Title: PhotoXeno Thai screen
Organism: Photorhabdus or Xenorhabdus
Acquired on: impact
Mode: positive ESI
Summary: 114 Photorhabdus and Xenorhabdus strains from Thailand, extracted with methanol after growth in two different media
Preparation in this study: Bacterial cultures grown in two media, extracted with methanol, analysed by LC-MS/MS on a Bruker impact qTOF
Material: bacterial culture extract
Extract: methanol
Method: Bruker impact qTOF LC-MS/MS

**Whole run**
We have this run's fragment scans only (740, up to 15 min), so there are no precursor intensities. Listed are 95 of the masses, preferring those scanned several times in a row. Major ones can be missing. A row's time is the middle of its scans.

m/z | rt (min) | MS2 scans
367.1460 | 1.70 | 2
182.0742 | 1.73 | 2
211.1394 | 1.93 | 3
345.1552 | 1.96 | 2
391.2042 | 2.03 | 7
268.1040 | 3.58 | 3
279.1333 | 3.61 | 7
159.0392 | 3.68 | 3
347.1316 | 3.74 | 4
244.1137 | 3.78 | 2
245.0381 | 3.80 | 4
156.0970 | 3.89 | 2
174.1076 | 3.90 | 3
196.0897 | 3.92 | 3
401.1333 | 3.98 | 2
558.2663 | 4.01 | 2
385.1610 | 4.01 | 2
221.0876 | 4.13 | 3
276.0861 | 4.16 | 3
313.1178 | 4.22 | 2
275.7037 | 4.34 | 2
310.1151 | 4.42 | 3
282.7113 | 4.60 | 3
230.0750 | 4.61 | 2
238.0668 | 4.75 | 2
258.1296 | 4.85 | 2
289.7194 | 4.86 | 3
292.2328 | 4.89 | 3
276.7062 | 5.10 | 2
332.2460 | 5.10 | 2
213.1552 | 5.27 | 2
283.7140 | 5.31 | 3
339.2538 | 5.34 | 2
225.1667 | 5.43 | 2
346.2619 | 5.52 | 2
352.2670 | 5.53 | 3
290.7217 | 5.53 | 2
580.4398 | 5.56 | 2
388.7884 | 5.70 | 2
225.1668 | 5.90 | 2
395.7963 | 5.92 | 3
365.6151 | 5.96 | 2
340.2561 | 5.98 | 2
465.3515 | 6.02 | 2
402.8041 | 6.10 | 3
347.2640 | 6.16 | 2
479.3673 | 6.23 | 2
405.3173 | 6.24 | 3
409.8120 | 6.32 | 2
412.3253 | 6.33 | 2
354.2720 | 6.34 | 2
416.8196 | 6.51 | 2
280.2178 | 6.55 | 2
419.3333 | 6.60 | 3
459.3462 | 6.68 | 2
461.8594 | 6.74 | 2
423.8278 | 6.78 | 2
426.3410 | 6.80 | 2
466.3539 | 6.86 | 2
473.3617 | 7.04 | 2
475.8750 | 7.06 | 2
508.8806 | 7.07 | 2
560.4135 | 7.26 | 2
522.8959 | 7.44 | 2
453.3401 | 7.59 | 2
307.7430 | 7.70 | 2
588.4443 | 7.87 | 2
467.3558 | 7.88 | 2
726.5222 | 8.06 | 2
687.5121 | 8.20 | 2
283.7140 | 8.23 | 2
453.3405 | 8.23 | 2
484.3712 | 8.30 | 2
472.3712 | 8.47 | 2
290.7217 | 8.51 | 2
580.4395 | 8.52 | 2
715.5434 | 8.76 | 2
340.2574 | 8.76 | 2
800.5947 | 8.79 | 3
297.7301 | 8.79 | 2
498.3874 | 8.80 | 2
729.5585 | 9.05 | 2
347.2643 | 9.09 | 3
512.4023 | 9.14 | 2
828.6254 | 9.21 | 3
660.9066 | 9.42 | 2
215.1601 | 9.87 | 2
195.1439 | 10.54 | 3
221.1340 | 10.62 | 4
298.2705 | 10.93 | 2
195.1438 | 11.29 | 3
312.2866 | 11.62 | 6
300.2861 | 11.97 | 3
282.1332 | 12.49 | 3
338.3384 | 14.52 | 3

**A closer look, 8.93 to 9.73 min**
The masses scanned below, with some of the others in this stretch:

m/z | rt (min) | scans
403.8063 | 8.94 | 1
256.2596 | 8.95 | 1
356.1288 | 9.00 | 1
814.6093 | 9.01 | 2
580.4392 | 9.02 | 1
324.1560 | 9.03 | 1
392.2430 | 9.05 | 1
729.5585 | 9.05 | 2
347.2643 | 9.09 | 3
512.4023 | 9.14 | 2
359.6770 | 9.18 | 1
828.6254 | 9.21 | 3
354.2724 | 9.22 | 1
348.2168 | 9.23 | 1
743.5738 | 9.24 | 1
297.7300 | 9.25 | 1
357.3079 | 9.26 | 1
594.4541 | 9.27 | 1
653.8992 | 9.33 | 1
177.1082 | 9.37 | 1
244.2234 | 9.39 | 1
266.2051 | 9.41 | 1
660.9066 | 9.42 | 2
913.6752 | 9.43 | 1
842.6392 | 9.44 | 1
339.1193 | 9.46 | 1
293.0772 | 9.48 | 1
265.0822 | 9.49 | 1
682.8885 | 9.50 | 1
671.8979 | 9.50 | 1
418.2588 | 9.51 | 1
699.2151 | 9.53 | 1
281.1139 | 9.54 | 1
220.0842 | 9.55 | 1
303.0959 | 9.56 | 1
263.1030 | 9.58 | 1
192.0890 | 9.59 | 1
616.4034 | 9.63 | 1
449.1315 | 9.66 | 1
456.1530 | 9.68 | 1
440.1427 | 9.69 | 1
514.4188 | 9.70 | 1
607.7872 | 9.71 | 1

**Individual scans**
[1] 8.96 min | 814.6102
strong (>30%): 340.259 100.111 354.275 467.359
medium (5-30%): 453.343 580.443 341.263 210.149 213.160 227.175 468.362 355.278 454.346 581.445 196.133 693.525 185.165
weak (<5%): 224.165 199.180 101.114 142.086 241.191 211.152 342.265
Assigned ions: 213.160 C11H21N2O2+, 210.149 C12H20NO2+, 100.111 C6H14N+. Tentative composition C45H80N7O6+. (p = 0.54)

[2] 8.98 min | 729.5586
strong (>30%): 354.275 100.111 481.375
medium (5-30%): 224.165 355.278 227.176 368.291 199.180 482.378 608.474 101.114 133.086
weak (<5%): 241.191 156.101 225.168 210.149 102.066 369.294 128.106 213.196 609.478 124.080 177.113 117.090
Assigned product ions: 224.165 C13H22NO2+, 199.180 C11H23N2O+, 156.101 C8H14NO2+, 100.111 C6H14N+. C41H73N6O5+; most likely C41H72N6O5 as [M+H]+. No structure assigned. (p = 0.82).
Chance of each structure for C41H72N6O5 [M+H]+: CNC(CC(C)C)C(=O)N(C)C(CC(C)C)C(=O)NC(C(=O)N(C)C(CC(C)C)C(=O)N(C)C(CC(C)C)C(=O)NCCc1ccccc1)C(C)C: 0.06; CNC(CC(C)C)C(=O)NC(C(=O)N(C)C(CC(C)C)C(=O)N(C)C(CC(C)C)C(=O)N(C)C(CC(C)C)C(=O)NCCc1ccccc1)C(C)C (in silico): 0.06; other: 0.88

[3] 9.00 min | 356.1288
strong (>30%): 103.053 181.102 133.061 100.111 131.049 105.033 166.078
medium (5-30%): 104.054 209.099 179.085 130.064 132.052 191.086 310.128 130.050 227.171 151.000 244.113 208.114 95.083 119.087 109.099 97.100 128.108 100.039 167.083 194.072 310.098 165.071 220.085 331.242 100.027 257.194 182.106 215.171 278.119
Low-mass fragments fit 128.108 C7H14NO+, 100.111 C6H14N+, 97.100 C7H13+.

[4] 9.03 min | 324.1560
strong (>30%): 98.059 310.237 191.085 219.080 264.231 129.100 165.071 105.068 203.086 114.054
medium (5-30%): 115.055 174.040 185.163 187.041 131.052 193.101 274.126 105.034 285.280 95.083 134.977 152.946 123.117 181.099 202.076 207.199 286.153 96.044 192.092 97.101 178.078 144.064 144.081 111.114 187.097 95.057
Low-mass fragments fit 123.117 C9H15+, 97.101 C7H13+.

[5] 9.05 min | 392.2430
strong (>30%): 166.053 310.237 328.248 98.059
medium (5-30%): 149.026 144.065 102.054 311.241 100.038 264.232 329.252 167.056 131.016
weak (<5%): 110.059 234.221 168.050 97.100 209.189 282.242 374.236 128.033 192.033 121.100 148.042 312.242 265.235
Assigned product ions: 328.248 C18H34NO4+, 310.237 C18H32NO3+, 166.053 C5H12NO3S+, 98.059 C5H8NO+. C19H38NO5S+; most likely C19H37NO5S as [M+H]+. No structure assigned. (p = 1.00).
Chance of each structure for C19H37NO5S [M+H]+: CCCCCCCCCCCC(O)CC(=O)NC(CCS(C)=O)C(=O)O (in silico): 0.21; other: 0.79

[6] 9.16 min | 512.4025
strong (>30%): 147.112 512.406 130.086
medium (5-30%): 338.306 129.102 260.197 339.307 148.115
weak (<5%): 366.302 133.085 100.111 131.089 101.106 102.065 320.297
Assigned ions: 147.112 C6H15N2O2+, 130.086 C6H12NO2+. C28H54N3O5+; most likely C28H53N3O5 as [M+H]+. No structure assigned. (p = 0.83)

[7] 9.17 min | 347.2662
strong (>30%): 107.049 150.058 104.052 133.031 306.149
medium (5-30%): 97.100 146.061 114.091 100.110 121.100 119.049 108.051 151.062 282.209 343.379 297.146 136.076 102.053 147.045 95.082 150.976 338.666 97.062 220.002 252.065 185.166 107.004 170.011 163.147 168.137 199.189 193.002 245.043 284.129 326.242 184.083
Low-mass fragments fit 102.053 C4H8NO2+, 100.110 C6H14N+, 97.100 C7H13+.

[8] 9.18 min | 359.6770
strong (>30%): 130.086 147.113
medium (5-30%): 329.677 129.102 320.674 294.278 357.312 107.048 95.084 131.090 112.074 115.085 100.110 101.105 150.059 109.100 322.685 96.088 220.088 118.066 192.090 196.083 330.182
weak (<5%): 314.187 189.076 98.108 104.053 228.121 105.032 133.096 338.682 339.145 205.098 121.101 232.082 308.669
Low-mass fragments fit 115.085 C5H11N2O+, 101.105 C5H13N2+, 100.110 C6H14N+.

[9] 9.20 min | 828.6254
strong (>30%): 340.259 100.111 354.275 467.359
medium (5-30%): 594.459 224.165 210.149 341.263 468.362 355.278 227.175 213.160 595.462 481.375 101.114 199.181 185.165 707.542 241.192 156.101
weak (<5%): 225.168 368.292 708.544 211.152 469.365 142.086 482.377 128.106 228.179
Assigned product ions: 224.165 C13H22NO2+, 100.111 C6H14N+. Tentative composition C46H82N7O6+. (p = 0.51)

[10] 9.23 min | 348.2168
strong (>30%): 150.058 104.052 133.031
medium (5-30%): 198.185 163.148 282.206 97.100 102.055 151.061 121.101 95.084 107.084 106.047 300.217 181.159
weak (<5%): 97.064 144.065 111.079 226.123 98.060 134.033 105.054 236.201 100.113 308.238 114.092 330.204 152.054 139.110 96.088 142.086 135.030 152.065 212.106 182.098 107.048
Assigned ions: 150.058 C5H12NO2S+, 133.031 C5H9O2S+, 104.052 C4H10NS+. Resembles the [M+H]+ spectrum of 3-hydroxydecanoyl methionine (CCCCCCCC(O)CC(=O)NC(CCSC)C(=O)O, m/z 320.1890); the precursor differs by +C2H4. (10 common, 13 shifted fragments) That gives C17H33NO4S ([M+H]+). Likely change: C2H4 more (chain two carbons longer, or two methyls). The formula is firmer than the structure.

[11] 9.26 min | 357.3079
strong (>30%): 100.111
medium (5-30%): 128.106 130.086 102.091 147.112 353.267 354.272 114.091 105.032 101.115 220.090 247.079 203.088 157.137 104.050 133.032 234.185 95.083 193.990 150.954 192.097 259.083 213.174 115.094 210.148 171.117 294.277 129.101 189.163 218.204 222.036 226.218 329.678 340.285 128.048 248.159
Fragments: 128.106 C7H14NO+, 100.111 C6H14N+. The ion is C20H41N2O3+. (p = 0.91)

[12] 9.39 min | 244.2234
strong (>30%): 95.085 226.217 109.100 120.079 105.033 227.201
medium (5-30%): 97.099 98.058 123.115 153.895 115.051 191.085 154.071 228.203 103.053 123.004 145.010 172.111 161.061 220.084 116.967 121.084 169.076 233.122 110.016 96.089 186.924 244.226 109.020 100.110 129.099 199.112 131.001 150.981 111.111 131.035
Assigned ions: 226.217 C14H28NO+, 95.085 C7H11+. Tentative composition C14H30NO2+. (p = 0.60)

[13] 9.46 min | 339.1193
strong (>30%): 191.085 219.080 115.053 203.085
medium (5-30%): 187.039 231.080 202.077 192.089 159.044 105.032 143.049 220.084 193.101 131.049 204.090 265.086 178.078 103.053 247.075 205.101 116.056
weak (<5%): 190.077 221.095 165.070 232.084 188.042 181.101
Assigned product ions: 219.080 C16H11O+, 191.085 C15H11+. C20H19O5+; most likely C20H18O5 as [M+H]+. No structure assigned. (p = 0.93)

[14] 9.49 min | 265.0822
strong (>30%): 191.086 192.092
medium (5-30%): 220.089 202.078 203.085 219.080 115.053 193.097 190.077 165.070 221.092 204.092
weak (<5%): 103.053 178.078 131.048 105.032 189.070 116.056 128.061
Assigned product ions: 219.080 C16H11O+, 203.085 C16H11+, 191.086 C15H11+, 115.053 C9H7+. Level 3: related to the [M+H]+ ion of xenofuranone, COC1=C(c2ccccc2)C(Cc2ccccc2)OC1=O, with -CH4 (-16.0313 Da). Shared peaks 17, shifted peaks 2. Ion C17H13O3+, neutral C17H12O3. The scaffold is a hypothesis.

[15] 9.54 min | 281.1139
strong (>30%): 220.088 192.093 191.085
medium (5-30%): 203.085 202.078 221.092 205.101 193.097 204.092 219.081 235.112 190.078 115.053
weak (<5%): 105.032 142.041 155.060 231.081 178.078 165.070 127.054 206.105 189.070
Assigned product ions: 205.101 C16H13+, 203.085 C16H11+, 191.085 C15H11+. Formula C18H16O3 ([M+H]+), rings plus double bonds: 11. No structure assigned.

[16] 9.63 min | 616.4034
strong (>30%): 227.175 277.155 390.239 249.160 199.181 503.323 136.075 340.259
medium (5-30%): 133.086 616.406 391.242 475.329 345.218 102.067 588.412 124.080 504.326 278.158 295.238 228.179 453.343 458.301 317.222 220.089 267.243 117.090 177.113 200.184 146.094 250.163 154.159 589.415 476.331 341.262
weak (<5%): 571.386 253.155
Assigned ions: 390.239 C21H32N3O4+, 199.181 C11H23N2O+, 136.075 C8H10NO+. C33H54N5O6+; most likely C33H53N5O6 as [M+H]+. No structure assigned. (p = 0.93) Class: Carboxylic acids and derivatives.

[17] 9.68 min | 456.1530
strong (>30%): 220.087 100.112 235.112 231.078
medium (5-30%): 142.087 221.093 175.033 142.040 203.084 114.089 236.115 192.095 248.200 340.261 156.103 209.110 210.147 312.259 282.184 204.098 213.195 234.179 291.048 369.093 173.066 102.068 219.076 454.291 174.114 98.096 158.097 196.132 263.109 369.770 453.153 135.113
Low-mass fragments fit 156.103 C8H14NO2+, 142.087 C7H12NO2+, 100.112 C6H14N+, 98.096 C6H12N+.

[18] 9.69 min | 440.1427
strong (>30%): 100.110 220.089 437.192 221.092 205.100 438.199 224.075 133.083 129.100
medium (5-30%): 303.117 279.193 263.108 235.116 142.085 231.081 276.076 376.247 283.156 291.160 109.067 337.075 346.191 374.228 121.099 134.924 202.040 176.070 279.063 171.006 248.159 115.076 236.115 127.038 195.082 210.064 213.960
Low-mass fragments fit 115.076 C6H11O2+, 100.110 C6H14N+.

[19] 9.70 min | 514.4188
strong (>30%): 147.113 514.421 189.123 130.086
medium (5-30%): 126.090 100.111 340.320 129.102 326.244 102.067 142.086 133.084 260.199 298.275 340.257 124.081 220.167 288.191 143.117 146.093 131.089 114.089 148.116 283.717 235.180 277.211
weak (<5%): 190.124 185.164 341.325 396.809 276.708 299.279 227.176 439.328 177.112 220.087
Fragment formulas: 189.123 C8H17N2O3+, 147.113 C6H15N2O2+. C28H56N3O5+; most likely C28H55N3O5 as [M+H]+. No structure assigned. (p = 0.94). Class: Polypeptides.
Chance of each structure for C28H55N3O5 [M+H]+: CCCCCCCCCCCCCC(O)CC(=O)NC(C(=O)NC(CCCCN)C(=O)O)C(C)CC (in silico): 0.10; CCCCCCCCCCCCCC(O)CC(=O)NC(CC(C)C)C(=O)NC(CCCCN)C(=O)O (in silico): 0.04; other: 0.86

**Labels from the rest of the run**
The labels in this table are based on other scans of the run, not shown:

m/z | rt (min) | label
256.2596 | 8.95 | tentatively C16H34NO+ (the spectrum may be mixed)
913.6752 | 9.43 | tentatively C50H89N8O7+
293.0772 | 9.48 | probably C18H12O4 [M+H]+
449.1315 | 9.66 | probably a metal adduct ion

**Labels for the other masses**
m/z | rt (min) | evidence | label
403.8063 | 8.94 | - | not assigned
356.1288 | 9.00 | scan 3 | not assigned
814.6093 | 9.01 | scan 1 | tentatively C45H80N7O6+
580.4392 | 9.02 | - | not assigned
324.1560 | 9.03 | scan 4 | not assigned
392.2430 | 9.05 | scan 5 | probably C19H37NO5S [M+H]+
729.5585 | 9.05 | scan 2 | probably C41H72N6O5 [M+H]+
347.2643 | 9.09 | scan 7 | not assigned
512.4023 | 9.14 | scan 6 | probably C28H53N3O5 [M+H]+
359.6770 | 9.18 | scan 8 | not assigned
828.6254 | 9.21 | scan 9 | tentatively C46H82N7O6+
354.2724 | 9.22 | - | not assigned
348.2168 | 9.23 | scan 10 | probably C17H33NO4S [M+H]+
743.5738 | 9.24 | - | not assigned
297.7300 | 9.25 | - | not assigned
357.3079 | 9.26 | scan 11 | C20H41N2O3+
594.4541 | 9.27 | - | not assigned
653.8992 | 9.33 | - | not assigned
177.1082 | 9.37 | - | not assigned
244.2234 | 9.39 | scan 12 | tentatively C14H30NO2+
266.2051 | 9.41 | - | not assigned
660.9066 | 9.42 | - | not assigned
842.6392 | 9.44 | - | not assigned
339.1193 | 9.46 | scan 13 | probably C20H18O5 [M+H]+
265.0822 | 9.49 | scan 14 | probably C17H12O3 [M+H]+
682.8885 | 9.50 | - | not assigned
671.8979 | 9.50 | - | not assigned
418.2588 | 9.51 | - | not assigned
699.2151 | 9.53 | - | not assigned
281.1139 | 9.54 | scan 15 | probably C18H16O3 [M+H]+
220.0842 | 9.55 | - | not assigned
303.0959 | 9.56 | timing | probably [M+Na]+ of the molecule that gives 281.1139 (C18H16O3)
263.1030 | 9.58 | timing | probably [M+H-H2O]+ of the molecule that gives 281.1139 (C18H16O3)
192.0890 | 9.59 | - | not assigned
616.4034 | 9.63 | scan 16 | probably C33H53N5O6 [M+H]+
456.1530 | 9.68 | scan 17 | not assigned
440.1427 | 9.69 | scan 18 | not assigned
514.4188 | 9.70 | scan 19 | probably C28H55N3O5 [M+H]+
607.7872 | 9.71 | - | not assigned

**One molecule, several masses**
- At 9.54 min, 3 masses probably come from one molecule, C18H16O3: 281.1139 [M+H]+, 303.0959 [M+Na]+ and 263.1030 [M+H-H2O]+.